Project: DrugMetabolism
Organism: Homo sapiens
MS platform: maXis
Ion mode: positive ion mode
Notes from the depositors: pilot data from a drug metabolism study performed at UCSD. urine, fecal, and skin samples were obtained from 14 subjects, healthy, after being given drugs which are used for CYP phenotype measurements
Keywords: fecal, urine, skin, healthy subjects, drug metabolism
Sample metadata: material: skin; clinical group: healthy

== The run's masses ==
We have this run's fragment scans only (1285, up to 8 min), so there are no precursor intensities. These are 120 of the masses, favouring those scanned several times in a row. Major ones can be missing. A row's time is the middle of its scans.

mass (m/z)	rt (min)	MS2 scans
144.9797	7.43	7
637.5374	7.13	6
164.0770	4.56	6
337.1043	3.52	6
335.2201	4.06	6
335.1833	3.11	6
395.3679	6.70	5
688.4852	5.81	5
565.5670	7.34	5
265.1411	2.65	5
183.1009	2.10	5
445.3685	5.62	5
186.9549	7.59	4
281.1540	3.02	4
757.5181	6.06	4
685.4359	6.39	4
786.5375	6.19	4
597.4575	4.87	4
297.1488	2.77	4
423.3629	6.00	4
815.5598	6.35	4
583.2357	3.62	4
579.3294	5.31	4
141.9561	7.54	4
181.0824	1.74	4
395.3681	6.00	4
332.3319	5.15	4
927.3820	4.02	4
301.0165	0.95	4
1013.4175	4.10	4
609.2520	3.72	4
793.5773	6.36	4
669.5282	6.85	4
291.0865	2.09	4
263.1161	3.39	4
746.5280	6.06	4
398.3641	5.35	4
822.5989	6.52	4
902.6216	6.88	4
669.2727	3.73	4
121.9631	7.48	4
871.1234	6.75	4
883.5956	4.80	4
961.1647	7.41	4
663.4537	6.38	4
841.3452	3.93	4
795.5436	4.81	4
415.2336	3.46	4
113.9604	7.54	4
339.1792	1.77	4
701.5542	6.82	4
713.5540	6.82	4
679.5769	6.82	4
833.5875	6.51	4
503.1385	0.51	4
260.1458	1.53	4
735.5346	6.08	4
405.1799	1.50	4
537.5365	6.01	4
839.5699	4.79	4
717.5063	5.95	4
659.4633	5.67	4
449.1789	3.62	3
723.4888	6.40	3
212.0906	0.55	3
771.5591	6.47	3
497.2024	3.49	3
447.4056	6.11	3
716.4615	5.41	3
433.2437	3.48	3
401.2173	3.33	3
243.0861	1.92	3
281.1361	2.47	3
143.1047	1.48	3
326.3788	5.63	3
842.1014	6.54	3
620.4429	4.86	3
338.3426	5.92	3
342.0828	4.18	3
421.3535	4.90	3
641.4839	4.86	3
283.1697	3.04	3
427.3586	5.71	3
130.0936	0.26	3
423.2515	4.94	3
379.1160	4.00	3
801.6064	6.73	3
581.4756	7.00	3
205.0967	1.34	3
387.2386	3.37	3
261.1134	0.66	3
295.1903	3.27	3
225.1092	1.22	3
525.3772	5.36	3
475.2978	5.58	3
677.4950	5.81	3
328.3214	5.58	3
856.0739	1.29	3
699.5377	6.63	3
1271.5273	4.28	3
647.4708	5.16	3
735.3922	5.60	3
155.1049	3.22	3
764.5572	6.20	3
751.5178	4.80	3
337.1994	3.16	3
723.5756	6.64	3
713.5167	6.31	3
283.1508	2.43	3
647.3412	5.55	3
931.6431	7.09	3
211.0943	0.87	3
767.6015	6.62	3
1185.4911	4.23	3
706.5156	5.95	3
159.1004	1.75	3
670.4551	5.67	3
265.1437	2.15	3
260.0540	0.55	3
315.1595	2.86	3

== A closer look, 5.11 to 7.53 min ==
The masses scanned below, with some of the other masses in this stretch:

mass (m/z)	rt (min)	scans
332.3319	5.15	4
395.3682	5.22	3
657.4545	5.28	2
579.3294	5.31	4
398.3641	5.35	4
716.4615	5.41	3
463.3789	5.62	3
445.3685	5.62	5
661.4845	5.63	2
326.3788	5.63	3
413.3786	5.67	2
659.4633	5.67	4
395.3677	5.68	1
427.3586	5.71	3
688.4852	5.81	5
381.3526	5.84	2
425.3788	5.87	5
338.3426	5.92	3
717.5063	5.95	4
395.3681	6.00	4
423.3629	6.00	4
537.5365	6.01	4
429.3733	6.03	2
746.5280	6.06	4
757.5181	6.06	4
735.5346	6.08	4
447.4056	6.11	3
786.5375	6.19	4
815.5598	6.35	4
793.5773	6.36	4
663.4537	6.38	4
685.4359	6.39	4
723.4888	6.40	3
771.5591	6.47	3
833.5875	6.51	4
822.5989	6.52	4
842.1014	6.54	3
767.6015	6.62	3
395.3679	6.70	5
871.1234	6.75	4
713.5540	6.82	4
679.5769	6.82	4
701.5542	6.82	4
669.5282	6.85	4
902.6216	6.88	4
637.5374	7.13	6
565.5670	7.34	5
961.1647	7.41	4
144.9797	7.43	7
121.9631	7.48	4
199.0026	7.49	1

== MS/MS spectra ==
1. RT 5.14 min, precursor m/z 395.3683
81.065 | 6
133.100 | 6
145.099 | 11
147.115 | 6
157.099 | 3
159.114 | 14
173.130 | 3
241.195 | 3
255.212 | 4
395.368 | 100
Best ion formula, uncertain: C29H47+. Class: Steroids and steroid derivatives.
Assigned peaks:
- 395.368 C29H47+ (precursor)
- 255.212 C19H27+ loss of C10H20
- 241.195 C18H25+ loss of C11H22
- 173.130 C13H17+
- 157.099 C12H13+
- 147.115 C11H15+
- 145.099 C11H13+
- 133.100 C10H13+
Candidates, with the chance of each:
- Ikshusterol, CCC(CCC(C)C1CCC2C3C(O)C=C4CC(O)CCC4(C)C3CCC12C)C(C)C as [M+H-2H2O]+ 0.19
- Stigmast-4-ene-3,6-diol, CCC(CCC(C)C1CCC2C3CC(O)C4=CC(O)CCC4(C)C3CCC12C)C(C)C as [M+H-2H2O]+ 0.04
- CCC(CCC(C)C1CCC2C3C=CC4=CC=CCC4(C)C3CCC12C)C(C)C as [M+H]+ 0.04
- none of these 0.73

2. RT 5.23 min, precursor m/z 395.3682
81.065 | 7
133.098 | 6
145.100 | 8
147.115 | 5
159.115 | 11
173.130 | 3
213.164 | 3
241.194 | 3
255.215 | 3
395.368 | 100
Best ion formula, uncertain: C29H47+. Class: Steroids and steroid derivatives.
Assigned peaks:
- 395.368 C29H47+ (precursor)
- 241.194 C18H25+ loss of C11H22
- 213.164 C16H21+ loss of C13H26
- 159.115 C12H15+
- 147.115 C11H15+
- 145.100 C11H13+
Candidates, with the chance of each:
- Ikshusterol, CCC(CCC(C)C1CCC2C3C(O)C=C4CC(O)CCC4(C)C3CCC12C)C(C)C as [M+H-2H2O]+ 0.19
- Stigmast-4-ene-3,6-diol, CCC(CCC(C)C1CCC2C3CC(O)C4=CC(O)CCC4(C)C3CCC12C)C(C)C as [M+H-2H2O]+ 0.04
- CCC(CCC(C)C1CCC2C3C=CC4=CC=CCC4(C)C3CCC12C)C(C)C as [M+H]+ 0.04
- none of these 0.73

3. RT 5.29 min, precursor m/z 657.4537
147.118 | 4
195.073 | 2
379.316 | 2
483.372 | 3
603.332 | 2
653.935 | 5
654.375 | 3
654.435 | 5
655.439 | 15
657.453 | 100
Formula: undetermined. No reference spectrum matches.

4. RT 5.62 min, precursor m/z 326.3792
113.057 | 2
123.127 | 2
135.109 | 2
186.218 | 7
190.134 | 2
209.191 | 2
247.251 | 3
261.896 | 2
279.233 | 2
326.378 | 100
Best ion formula, uncertain: C22H48N+.

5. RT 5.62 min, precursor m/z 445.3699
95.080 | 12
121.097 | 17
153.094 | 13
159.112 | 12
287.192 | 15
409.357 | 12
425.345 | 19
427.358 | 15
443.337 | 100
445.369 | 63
Best ion formula, uncertain: C29H49O3+. A better scan would help confirm this. Some main peaks are unassigned, so the spectrum may be mixed.

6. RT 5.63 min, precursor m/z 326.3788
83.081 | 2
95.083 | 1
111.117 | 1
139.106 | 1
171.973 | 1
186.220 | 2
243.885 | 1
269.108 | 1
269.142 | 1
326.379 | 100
The ion is C22H48N+. A better scan would help confirm this.

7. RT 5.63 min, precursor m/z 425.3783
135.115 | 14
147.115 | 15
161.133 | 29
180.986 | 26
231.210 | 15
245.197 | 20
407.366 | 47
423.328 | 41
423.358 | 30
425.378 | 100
Best ion formula, uncertain: C30H49O+.

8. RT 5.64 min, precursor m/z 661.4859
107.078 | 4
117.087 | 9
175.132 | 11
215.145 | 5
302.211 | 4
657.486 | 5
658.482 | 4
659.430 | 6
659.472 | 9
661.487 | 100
The ion is C34H70NaO10+. This ion alone may not settle the call.

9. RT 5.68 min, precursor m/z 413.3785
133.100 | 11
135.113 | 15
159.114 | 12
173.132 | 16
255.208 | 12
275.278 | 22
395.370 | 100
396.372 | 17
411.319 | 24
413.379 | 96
Best ion formula, uncertain: C29H49O+.

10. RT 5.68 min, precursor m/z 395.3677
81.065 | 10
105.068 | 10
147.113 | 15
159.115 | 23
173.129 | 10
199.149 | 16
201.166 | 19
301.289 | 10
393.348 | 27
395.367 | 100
Best ion formula, uncertain: C29H47+.

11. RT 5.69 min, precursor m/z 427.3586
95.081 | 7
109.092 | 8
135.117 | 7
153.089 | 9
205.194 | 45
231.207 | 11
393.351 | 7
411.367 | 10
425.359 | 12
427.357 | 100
Best ion formula, uncertain: C29H47O2+. A better scan would help confirm this.
Assigned peaks:
- 427.357 C29H47O2+ (precursor)
- 205.194 C15H25+
- 153.089 C9H13O2+
- 135.117 C10H15+
Candidates for C29H46O2 [M+H]+, with the chance of each:
- CC(C)=CC(=O)CC(C)C1CCC2C3CC=C4C(C)(C)C(O)CCC4(C)C3CCC12C 0.15
- CCC(CCC(C)C1CCC2C3CCC4CC=CCC4(C)C3CCC12C)=C(C)C(=O)O 0.09
- none of these 0.76

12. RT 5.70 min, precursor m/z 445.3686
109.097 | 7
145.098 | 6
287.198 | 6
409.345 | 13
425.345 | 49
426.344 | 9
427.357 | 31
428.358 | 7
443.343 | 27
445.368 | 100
Best ion formula, uncertain: C29H49O3+.

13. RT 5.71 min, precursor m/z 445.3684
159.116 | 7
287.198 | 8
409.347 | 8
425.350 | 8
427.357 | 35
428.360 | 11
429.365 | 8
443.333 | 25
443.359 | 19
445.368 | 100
Best ion formula, uncertain: C29H49O3+.

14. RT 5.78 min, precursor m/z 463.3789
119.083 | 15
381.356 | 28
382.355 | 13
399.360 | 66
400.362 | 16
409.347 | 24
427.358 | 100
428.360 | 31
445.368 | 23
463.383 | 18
Best ion formula, uncertain: C29H51O4+.
Assigned peaks:
- 445.368 C29H49O3+ loss of H2O
- 427.358 C29H47O2+ loss of 2 H2O
- 409.347 C29H45O+ loss of 3 H2O
- 399.360 C28H47O+ loss of CH2O2 + H2O

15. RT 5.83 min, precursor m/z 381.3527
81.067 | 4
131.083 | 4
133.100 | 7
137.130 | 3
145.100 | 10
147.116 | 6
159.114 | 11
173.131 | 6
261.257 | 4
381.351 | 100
The ion is C28H45+. Class: Steroids and steroid derivatives.
Assigned peaks:
- 381.351 C28H45+ (precursor)
- 261.257 C19H33+ loss of C9H12
- 173.131 C13H17+
- 147.116 C11H15+
- 145.100 C11H13+
- 137.130 C10H17+
- 133.100 C10H13+
- 131.083 C10H11+

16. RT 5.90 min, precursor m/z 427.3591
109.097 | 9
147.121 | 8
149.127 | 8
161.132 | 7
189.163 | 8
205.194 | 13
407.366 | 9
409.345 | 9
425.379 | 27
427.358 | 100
Best ion formula, uncertain: C29H47O2+.

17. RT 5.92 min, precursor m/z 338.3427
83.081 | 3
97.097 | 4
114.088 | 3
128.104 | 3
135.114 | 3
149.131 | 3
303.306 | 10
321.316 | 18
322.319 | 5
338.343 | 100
Tentatively the lipid FA 22:1 amide (C22H43NO, [M+H]+).
Assigned peaks:
- 338.343 C22H44NO+ (precursor)
- 321.316 C22H41O+ loss of NH3
- 303.306 C22H39+ loss of H2O + NH3
- 149.131 C11H17+

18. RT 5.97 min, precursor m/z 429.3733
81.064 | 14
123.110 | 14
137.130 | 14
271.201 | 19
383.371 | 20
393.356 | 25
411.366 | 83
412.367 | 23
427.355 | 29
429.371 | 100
Best ion formula, uncertain: C29H49O2+.

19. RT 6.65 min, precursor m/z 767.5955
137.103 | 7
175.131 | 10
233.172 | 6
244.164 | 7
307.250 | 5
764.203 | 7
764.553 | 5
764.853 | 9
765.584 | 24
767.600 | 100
Formula: undetermined. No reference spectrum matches.

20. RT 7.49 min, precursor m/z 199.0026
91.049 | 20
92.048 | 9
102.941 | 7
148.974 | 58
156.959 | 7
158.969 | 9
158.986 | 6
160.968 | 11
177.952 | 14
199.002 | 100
Reads as inorganic or metal-containing ion. A better scan would help confirm this.

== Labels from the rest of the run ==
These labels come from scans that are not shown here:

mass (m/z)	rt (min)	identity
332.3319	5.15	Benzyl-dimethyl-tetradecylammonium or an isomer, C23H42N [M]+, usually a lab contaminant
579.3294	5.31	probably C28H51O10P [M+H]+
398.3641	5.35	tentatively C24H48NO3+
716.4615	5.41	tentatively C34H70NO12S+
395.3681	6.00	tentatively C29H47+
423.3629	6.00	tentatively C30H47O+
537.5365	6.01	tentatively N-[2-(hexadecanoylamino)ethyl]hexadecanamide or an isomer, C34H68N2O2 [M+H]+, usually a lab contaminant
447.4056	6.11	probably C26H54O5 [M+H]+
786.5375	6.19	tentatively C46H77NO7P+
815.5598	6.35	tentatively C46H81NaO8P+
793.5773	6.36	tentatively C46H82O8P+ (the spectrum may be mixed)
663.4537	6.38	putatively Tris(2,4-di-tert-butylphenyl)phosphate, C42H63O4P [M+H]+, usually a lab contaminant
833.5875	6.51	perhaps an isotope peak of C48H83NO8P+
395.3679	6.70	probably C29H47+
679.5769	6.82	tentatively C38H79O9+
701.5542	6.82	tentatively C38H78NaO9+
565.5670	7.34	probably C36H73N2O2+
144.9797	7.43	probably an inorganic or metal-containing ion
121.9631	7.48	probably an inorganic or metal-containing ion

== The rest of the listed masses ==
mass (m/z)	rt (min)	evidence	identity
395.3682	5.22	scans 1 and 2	tentatively C29H47+
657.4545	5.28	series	likely an ethoxylated polymer, one of a series with steps of C2H4O
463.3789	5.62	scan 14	tentatively C29H51O4+
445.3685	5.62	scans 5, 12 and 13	tentatively C29H49O3+ (the spectrum may be mixed)
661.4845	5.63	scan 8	probably C34H70NaO10+
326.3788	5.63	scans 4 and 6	tentatively C22H48N+
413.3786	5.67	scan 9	tentatively C29H49O+
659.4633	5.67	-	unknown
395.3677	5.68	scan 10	tentatively C29H47+
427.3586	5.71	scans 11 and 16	tentatively C29H47O2+
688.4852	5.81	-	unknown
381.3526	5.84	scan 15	C28H45+
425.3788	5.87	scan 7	tentatively C30H49O+
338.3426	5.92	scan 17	tentatively FA 22:1 amide, C22H43NO [M+H]+, usually a lab contaminant
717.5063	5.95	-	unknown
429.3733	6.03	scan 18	tentatively C29H49O2+
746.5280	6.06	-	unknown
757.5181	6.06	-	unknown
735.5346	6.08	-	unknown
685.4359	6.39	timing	probably [M+Na]+ of the molecule that gives 663.4537 (putatively Tris(2,4-di-tert-butylphenyl)phosphate), usually a lab contaminant
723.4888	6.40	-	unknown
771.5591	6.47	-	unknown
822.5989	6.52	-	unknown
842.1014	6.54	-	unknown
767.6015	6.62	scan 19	unknown
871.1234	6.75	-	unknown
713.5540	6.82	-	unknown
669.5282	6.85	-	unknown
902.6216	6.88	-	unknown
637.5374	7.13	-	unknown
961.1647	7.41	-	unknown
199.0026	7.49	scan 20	probably an inorganic or metal-containing ion

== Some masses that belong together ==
- At 6.38 min, 2 masses probably come from one molecule, putatively Tris(2,4-di-tert-butylphenyl)phosphate (C42H63O4P), usually a lab contaminant: 663.4537 [M+H]+ and 685.4359 [M+Na]+.